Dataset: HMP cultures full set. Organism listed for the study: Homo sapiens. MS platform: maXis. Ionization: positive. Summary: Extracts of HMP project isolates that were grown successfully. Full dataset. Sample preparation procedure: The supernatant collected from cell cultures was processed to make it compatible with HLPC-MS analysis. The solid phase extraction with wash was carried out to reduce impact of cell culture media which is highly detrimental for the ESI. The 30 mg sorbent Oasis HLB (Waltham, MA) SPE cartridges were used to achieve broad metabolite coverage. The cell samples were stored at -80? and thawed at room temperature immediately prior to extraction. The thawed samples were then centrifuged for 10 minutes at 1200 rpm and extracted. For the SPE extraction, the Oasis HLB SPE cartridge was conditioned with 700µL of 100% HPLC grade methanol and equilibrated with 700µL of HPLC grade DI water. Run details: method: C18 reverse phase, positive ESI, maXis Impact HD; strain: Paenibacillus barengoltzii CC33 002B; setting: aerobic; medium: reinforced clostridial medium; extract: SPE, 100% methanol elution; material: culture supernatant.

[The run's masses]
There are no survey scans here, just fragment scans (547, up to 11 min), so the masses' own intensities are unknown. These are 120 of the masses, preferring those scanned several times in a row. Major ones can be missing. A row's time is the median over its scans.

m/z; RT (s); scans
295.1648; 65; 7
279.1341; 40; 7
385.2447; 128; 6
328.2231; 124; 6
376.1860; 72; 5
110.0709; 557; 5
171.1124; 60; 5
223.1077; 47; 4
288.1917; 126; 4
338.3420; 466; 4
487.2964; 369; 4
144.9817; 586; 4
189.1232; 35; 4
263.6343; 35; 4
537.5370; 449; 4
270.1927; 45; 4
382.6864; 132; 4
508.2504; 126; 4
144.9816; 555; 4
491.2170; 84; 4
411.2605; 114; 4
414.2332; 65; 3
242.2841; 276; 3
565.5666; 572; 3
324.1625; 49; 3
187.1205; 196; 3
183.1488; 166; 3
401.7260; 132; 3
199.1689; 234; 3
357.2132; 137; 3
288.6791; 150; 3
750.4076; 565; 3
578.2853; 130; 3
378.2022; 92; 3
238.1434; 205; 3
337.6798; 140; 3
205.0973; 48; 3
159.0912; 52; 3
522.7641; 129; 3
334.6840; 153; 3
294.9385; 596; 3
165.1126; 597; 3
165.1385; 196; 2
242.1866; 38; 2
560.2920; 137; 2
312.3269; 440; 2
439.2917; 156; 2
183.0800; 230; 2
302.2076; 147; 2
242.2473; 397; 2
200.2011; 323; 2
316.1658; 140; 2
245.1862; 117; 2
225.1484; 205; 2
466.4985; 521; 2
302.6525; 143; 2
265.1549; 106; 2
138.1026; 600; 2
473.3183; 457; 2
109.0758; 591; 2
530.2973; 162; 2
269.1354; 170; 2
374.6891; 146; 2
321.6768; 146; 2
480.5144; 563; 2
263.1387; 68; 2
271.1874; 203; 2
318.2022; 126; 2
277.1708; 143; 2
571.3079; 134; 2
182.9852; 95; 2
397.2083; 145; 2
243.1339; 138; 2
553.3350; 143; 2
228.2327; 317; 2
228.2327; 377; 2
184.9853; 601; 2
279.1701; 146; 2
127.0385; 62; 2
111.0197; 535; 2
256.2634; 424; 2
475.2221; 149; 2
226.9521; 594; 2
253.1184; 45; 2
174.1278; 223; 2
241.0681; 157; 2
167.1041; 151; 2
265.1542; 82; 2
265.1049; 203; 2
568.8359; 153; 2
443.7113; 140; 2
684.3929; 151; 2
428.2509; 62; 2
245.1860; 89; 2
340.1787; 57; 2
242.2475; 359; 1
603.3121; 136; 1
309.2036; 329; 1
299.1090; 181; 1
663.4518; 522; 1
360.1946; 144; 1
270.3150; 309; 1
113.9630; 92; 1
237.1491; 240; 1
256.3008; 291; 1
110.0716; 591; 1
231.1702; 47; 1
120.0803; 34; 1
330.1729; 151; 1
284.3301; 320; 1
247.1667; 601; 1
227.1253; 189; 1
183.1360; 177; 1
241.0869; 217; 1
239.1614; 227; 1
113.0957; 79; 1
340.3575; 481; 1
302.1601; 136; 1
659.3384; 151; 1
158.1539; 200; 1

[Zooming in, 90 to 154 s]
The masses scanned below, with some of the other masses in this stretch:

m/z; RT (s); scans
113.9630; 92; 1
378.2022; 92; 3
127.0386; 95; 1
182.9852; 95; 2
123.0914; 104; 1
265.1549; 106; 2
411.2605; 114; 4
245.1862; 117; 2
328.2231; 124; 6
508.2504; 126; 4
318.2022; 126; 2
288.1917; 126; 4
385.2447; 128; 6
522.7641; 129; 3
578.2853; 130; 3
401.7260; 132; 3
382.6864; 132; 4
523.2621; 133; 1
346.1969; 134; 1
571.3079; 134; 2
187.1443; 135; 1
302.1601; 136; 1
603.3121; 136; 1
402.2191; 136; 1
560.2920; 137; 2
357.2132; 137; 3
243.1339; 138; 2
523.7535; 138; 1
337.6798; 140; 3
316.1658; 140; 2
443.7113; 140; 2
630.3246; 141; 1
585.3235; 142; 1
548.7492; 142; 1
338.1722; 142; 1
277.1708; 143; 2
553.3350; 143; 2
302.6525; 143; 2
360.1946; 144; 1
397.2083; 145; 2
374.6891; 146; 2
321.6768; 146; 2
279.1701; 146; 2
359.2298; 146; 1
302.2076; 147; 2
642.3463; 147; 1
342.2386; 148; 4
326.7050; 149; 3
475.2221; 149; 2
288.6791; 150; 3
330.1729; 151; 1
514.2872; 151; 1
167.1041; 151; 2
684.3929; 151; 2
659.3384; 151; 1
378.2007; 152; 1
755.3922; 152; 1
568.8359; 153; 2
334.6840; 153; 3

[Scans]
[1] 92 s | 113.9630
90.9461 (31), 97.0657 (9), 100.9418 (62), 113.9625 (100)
Probably not a sample metabolite as such: iron adduct ion, FeC2H4NO+. A better scan would help confirm this. Estimated probability 0.93.

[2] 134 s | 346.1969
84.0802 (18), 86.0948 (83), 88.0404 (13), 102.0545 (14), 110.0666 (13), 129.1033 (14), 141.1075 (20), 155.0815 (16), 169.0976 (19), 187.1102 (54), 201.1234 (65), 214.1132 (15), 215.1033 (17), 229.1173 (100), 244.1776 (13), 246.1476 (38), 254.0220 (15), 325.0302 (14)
Ion formula probably C15H28N3O6+. Estimated probability 0.84.
Peak assignments: 229.1173 C10H17N2O4+; 215.1033 C9H15N2O4+; 201.1234 C9H17N2O3+; 187.1102 C13H15O+; 169.0976 C8H13N2O2+; 155.0815 C7H11N2O2+; 102.0545 C4H8NO2+; 84.0802 C5H10N+
Chance of each structure for C15H27N3O6 [M+H]+: 0.20 Leu-Asp-Val, CC(C)CC(N)C(=O)NC(CC(=O)O)C(=O)NC(C(=O)O)C(C)C; 0.07 Ile-Asp-Val, CCC(C)C(N)C(=O)NC(CC(=O)O)C(=O)NC(C(=O)O)C(C)C; 0.04 Asp-Leu-Val, CC(C)CC(NC(=O)C(N)CC(=O)O)C(=O)NC(C(=O)O)C(C)C; 0.03 Val-Asp-Leu, CC(C)CC(NC(=O)C(CC(=O)O)NC(=O)C(N)C(C)C)C(=O)O; 0.66 not listed

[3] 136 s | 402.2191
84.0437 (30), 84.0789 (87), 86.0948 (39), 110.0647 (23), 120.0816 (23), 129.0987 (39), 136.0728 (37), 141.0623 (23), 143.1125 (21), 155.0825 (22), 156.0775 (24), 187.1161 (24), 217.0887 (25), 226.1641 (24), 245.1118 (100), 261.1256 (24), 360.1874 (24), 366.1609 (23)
Small ions: 120.0816 C8H10N+, 84.0437 C4H6NO+. Often a marker: 120.0816 (phenylalanine immonium), 84.0437 (glutamate or glutamine fragment); isomers are possible.

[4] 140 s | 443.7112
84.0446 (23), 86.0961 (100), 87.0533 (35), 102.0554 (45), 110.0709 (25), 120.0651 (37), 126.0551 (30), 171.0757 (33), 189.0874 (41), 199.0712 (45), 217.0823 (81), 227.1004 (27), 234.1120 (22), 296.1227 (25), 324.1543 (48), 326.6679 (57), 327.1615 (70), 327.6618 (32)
Small ions: 126.0551 C6H8NO2+, 120.0651 C4H10NO3+, 102.0554 C4H8NO2+, 86.0961 C5H12N+, 84.0446 C4H6NO+. Often a marker: 86.0961 (leucine or isoleucine immonium), 84.0446 (glutamate or glutamine fragment); isomers are possible.

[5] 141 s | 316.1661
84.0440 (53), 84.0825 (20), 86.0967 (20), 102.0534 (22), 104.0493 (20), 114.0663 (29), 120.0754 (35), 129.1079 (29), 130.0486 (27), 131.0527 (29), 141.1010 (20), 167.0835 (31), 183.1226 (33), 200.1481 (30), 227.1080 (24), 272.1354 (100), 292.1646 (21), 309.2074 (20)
Small ions: 104.0493 C7H6N+, 102.0534 C4H8NO2+, 86.0967 C5H12N+, 84.0440 C4H6NO+. Often a marker: 86.0967 (leucine or isoleucine immonium), 84.0440 (glutamate or glutamine fragment); isomers are possible.

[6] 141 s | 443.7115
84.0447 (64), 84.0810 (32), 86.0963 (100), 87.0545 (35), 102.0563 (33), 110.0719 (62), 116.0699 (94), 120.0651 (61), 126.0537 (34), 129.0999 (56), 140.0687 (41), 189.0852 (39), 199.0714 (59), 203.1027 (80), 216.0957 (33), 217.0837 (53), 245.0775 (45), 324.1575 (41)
Small ions: 120.0651 C4H10NO3+, 116.0699 C5H10NO2+, 87.0545 C3H7N2O+, 86.0963 C5H12N+, 84.0810 C5H10N+, 84.0447 C4H6NO+. Often a marker: 86.0963 (leucine or isoleucine immonium), 84.0810 (lysine or pipecolate immonium), 84.0447 (glutamate or glutamine fragment); isomers are possible.

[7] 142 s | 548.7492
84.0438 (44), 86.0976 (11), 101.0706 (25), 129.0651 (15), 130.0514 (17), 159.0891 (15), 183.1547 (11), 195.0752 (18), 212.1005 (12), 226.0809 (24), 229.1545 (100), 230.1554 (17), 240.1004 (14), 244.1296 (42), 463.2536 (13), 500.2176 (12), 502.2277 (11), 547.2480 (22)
Small ions: 129.0651 C5H9N2O2+, 101.0706 C4H9N2O+, 84.0438 C4H6NO+. Often a marker: 84.0438 (glutamate or glutamine fragment); isomers are possible.

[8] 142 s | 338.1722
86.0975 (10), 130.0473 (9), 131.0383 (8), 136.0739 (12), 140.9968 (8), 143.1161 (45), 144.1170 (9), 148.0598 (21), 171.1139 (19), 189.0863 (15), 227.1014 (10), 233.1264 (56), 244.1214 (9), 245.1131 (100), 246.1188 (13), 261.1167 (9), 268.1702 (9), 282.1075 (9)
No annotation.

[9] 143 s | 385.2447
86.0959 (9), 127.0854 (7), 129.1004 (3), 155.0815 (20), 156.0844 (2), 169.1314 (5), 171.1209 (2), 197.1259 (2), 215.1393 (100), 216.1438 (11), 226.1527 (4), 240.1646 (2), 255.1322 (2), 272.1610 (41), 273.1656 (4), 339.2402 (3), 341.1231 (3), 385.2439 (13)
C18H33N4O5+; most likely C18H32N4O5 as [M+H]+. No structure assigned. Estimated probability 0.96.
Peak assignments: 385.2439 C18H33N4O5+ precursor; 215.1393 C10H19N2O3+; 155.0815 C7H11N2O2+; 127.0854 C6H11N2O+; 86.0959 C5H12N+
Chance of each structure for C18H32N4O5 [M+H]+: 0.11 CCC(C)C(N)C(=O)NCC(=O)N1CCCC1C(=O)NC(C(=O)O)C(C)C (in silico); 0.11 CC(C)CC(N)C(=O)NCC(=O)N1CCCC1C(=O)NC(C(=O)O)C(C)C (in silico); 0.78 not listed

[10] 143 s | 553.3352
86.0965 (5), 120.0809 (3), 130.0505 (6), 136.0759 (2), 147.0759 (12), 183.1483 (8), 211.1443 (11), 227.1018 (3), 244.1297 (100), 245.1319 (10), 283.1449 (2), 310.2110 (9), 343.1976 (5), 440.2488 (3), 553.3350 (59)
Tentatively CC(C)CC(N)C(=O)N1CCCC1C(=O)NC(C(=O)N1CCCC1C(=O)NC(CCC(N)=O)C(=O)O)C(C)C or a related isomer (C26H44N6O7, [M+H]+). Estimated probability 0.54.
Peak assignments: 553.3350 C26H45N6O7+ precursor; 343.1976 C15H27N4O5+; 310.2110 C16H28N3O3+; 211.1443 C11H19N2O2+; 183.1483 C10H19N2O+; 147.0759 C5H11N2O3+; 130.0505 C5H8NO3+; 86.0965 C5H12N+

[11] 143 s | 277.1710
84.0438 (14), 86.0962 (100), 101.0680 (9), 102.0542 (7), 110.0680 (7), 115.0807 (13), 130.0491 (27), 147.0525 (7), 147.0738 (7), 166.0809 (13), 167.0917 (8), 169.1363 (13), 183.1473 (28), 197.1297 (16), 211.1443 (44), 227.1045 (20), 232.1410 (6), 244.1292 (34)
Small ions: 86.0962 C5H12N+. Often a marker: 86.0962 (leucine or isoleucine immonium); isomers are possible.

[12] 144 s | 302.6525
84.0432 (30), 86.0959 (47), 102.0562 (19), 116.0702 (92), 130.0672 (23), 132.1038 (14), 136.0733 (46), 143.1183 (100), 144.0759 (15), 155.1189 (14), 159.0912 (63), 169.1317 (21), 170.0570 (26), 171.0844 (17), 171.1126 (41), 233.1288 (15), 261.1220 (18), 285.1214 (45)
Small ions: 86.0959 C5H12N+. Often a marker: 86.0959 (leucine or isoleucine immonium); isomers are possible.

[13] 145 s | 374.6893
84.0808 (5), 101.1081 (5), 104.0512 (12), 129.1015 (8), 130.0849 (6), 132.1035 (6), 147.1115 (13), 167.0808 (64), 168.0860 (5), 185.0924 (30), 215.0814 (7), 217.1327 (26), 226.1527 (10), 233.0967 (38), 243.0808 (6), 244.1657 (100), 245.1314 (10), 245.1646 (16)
Small ions: 147.1115 C6H15N2O2+, 101.1081 C5H13N2+.

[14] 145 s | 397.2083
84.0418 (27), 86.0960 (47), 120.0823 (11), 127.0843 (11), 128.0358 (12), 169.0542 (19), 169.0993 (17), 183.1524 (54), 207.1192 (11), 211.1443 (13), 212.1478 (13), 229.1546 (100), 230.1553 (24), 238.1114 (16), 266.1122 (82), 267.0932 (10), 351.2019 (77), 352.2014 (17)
C18H29N4O6+; most likely C18H28N4O6 as [M+H]+. No structure assigned. Estimated probability 0.80.
Peak assignments: 351.2019 C17H27N4O4+ loss of CH2O2; 266.1122 C12H16N3O4+; 229.1546 C11H21N2O3+; 211.1443 C11H19N2O2+; 86.0960 C5H12N+

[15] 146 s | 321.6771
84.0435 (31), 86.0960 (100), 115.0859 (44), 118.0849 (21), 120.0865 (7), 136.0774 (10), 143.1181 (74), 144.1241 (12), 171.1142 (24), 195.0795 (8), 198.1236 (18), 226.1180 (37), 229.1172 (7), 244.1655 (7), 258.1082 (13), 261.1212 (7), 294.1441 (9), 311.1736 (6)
Small ions: 118.0849 C5H12NO2+, 115.0859 C5H11N2O+, 86.0960 C5H12N+. Often a marker: 86.0960 (leucine or isoleucine immonium); isomers are possible.

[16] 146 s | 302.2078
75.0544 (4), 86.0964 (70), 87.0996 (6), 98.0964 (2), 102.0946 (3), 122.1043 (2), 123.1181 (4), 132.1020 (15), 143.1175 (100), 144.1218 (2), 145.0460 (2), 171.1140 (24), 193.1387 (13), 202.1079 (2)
C14H28N3O4+; most likely C14H27N3O4 as [M+H]+. No structure assigned. Estimated probability 0.97.
Peak assignments: 143.1175 C7H15N2O+; 132.1020 C6H14NO2+; 86.0964 C5H12N+; 75.0544 C2H7N2O+
Chance of each structure for C14H27N3O4 [M+H]+: 0.17 Gly-Ile-Ile, CCC(C)C(NC(=O)C(NC(=O)CN)C(C)CC)C(=O)O; 0.05 Gly-Leu-Ile, CCC(C)C(NC(=O)C(CC(C)C)NC(=O)CN)C(=O)O; 0.04 Gly-Ile-Leu, CCC(C)C(NC(=O)CN)C(=O)NC(CC(C)C)C(=O)O; 0.74 not listed

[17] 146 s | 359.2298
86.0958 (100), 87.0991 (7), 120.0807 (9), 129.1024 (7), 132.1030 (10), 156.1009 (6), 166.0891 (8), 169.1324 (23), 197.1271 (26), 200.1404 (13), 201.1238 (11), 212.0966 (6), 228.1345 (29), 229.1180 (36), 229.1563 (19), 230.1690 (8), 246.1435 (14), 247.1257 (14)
Small ions: 129.1024 C6H13N2O+, 120.0807 C8H10N+, 86.0958 C5H12N+. Often a marker: 86.0958 (leucine or isoleucine immonium); isomers are possible.

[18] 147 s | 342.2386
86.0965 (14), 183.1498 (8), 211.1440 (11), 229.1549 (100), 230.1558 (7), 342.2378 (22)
[M+H]+ of C17H31N3O4: diprotin A, CCC(C)C(N)C(=O)N1CCCC1C(=O)NC(C(=O)O)C(C)CC, or an isomer much like it. Estimated probability 0.99.
Peak assignments: 342.2378 C17H32N3O4+ precursor; 229.1549 C11H21N2O3+; 211.1440 C11H19N2O2+; 183.1498 C10H19N2O+; 86.0965 C5H12N+
Chance of each structure for C17H31N3O4 [M+H]+: 0.20 diprotin A, CCC(C)C(N)C(=O)N1CCCC1C(=O)NC(C(=O)O)C(C)CC; 0.07 Leu-Pro-Ile, CCC(C)C(NC(=O)C1CCCN1C(=O)C(N)CC(C)C)C(=O)O; 0.06 Ile-Pro-Leu, CCC(C)C(N)C(=O)N1CCCC1C(=O)NC(CC(C)C)C(=O)O; 0.05 Leu-Pro-Leu, CC(C)CC(N)C(=O)N1CCCC1C(=O)NC(CC(C)C)C(=O)O; 0.62 not listed

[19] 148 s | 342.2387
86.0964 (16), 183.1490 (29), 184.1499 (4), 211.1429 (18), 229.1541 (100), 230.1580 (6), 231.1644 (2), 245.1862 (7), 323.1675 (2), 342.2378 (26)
[M+H]+ of C17H31N3O4: diprotin A, CCC(C)C(N)C(=O)N1CCCC1C(=O)NC(C(=O)O)C(C)CC, or an isomer much like it. Estimated probability 0.98.
Peak assignments: 342.2378 C17H32N3O4+ precursor; 245.1862 C12H25N2O3+ loss of C5H7NO; 229.1541 C11H21N2O3+; 211.1429 C11H19N2O2+; 183.1490 C10H19N2O+; 86.0964 C5H12N+
Chance of each structure for C17H31N3O4 [M+H]+: 0.20 diprotin A, CCC(C)C(N)C(=O)N1CCCC1C(=O)NC(C(=O)O)C(C)CC; 0.07 Leu-Pro-Ile, CCC(C)C(NC(=O)C1CCCN1C(=O)C(N)CC(C)C)C(=O)O; 0.06 Ile-Pro-Leu, CCC(C)C(N)C(=O)N1CCCC1C(=O)NC(CC(C)C)C(=O)O; 0.05 Leu-Pro-Leu, CC(C)CC(N)C(=O)N1CCCC1C(=O)NC(CC(C)C)C(=O)O; 0.62 not listed

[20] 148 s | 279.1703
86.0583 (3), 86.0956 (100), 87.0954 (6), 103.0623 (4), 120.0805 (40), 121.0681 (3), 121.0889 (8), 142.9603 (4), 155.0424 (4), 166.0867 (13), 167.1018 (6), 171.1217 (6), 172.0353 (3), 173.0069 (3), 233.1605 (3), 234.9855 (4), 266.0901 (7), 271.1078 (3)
Likely H-Ile-Phe, CCC(C)C(N)C(=O)NC(Cc1ccccc1)C(=O)O or a close isomer (C15H22N2O3, [M+H]+). Estimated probability 0.71.
Peak assignments: 166.0867 C9H12NO2+; 120.0805 C8H10N+; 86.0956 C5H12N+
Chance of each structure for C15H22N2O3 [M+H]+: 0.34 H-Ile-Phe, CCC(C)C(N)C(=O)NC(Cc1ccccc1)C(=O)O; 0.22 H-Leu-Phe-OH, CC(C)CC(N)C(=O)NC(Cc1ccccc1)C(=O)O; 0.44 not listed

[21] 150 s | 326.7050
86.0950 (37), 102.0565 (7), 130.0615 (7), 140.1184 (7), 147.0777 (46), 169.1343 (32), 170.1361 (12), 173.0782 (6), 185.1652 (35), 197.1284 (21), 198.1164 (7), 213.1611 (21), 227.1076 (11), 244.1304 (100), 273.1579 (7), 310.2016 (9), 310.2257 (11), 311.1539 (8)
Small ions: 86.0950 C5H12N+. Often a marker: 86.0950 (leucine or isoleucine immonium); isomers are possible.

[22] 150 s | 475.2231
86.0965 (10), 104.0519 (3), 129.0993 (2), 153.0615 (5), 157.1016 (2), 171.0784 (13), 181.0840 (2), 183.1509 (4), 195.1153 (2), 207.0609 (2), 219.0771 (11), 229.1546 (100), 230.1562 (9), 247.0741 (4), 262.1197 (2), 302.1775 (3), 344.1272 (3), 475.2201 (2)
C20H35N4O7S+; most likely C20H34N4O7S as [M+H]+. No structure assigned. Estimated probability 0.95.
Peak assignments: 475.2201 C20H35N4O7S+ precursor; 229.1546 C11H21N2O3+; 219.0771 C11H11N2O3+; 171.0784 C10H9N3+•; 86.0965 C5H12N+
Chance of each structure for C20H34N4O7S [M+H]+: 0.12 CCC(C)C(NC(=O)C1CCCN1C(=O)C(CCSC)NC(=O)C(N)CC(=O)O)C(=O)O (in silico); 0.04 CSCCC(NC(=O)C(N)CC(=O)O)C(=O)N1CCCC1C(=O)NC(CC(C)C)C(=O)O (in silico); 0.84 not listed

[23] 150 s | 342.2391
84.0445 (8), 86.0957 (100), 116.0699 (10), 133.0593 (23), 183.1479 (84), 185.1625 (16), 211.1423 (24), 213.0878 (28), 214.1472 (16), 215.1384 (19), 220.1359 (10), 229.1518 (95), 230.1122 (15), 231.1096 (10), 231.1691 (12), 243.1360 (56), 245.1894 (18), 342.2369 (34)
C17H32N3O4+; most likely C17H31N3O4 as [M+H]+. No structure assigned. Estimated probability 0.99.
Peak assignments: 342.2369 C17H32N3O4+ precursor; 245.1894 C15H23N3+•; 231.1691 C11H23N2O3+; 230.1122 C9H16N3O4+; 215.1384 C10H19N2O3+; 214.1472 C14H18N2+•; 213.0878 C9H13N2O4+; 211.1423 C11H19N2O2+; 183.1479 C10H19N2O+; 133.0593 C4H9N2O3+; 116.0699 C5H10NO2+; 86.0957 C5H12N+; 84.0445 C4H6NO+
Chance of each structure for C17H31N3O4 [M+H]+: 0.15 diprotin A, CCC(C)C(N)C(=O)N1CCCC1C(=O)NC(C(=O)O)C(C)CC; 0.05 Pro-Ile-Ile, CCC(C)C(NC(=O)C(NC(=O)C1CCCN1)C(C)CC)C(=O)O; 0.80 not listed

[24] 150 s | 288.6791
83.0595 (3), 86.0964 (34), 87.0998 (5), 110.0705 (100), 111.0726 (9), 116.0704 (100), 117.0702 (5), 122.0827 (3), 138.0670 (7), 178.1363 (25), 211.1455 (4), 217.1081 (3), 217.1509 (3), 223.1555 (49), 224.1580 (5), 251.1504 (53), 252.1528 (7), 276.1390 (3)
Small ions: 86.0964 C5H12N+. Often a marker: 86.0964 (leucine or isoleucine immonium); isomers are possible.

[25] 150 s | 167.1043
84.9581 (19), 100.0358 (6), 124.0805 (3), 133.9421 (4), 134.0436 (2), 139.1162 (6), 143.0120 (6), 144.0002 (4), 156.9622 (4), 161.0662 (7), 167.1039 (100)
Ion formula probably C6H11N6+.

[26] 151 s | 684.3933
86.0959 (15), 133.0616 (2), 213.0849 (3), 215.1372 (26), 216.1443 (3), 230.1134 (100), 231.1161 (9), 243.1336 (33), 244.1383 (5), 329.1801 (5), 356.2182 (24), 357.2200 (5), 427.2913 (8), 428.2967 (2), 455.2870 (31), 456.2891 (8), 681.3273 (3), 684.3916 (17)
C31H54N7O10+; most likely C31H53N7O10 as [M+H]+. No structure assigned. Estimated probability 0.93.
Peak assignments: 684.3916 C31H54N7O10+ precursor; 86.0959 C5H12N+

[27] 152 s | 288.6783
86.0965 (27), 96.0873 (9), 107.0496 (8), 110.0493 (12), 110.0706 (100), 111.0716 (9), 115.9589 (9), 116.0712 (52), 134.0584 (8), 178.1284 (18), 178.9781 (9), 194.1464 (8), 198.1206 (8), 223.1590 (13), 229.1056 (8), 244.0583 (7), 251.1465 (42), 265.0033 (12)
Small ions: 86.0965 C5H12N+. Often a marker: 86.0965 (leucine or isoleucine immonium); isomers are possible.

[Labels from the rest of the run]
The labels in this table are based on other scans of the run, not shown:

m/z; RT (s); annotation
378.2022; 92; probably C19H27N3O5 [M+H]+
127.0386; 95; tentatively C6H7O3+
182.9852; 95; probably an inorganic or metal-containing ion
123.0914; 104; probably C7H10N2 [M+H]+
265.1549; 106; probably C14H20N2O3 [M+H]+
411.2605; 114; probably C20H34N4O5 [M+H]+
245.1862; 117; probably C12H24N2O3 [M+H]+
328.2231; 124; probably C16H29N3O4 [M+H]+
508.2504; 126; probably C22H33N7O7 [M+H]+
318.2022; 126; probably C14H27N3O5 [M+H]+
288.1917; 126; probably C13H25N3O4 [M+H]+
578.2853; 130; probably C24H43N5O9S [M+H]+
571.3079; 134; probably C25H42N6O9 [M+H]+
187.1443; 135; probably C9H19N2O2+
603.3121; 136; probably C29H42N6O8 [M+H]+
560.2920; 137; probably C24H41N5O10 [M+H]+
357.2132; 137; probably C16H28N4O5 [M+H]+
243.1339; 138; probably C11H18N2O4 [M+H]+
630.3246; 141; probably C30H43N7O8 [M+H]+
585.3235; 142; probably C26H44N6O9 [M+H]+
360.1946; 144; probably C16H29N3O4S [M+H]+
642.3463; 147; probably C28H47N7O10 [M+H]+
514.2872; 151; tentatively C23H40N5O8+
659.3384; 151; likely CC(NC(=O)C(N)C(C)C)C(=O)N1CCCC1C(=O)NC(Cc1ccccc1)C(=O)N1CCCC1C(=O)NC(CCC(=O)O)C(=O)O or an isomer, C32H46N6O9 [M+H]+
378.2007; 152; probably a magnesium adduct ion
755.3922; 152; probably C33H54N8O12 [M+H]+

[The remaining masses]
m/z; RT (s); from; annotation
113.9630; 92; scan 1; probably an iron adduct ion
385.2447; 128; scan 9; probably C18H32N4O5 [M+H]+
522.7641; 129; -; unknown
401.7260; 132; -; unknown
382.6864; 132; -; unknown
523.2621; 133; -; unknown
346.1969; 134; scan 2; tentatively C15H28N3O6+
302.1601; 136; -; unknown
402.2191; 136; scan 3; unknown
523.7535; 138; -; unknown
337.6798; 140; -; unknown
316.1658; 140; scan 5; unknown
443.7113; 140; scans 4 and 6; unknown
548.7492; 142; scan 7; unknown
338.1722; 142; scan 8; unknown
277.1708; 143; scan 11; unknown
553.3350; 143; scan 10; tentatively CC(C)CC(N)C(=O)N1CCCC1C(=O)NC(C(=O)N1CCCC1C(=O)NC(CCC(N)=O)C(=O)O)C(C)C or an isomer, C26H44N6O7 [M+H]+
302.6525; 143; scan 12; unknown
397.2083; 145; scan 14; probably C18H28N4O6 [M+H]+
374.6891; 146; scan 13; unknown
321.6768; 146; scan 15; unknown
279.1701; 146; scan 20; likely H-Ile-Phe or an isomer, C15H22N2O3 [M+H]+
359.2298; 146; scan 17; unknown
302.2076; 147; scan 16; probably C14H27N3O4 [M+H]+
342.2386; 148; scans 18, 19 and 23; diprotin A or an isomer, C17H31N3O4 [M+H]+
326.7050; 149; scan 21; unknown
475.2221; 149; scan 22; probably C20H34N4O7S [M+H]+
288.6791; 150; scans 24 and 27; unknown
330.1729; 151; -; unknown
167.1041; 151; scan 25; tentatively C6H11N6+
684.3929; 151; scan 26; probably C31H53N7O10 [M+H]+
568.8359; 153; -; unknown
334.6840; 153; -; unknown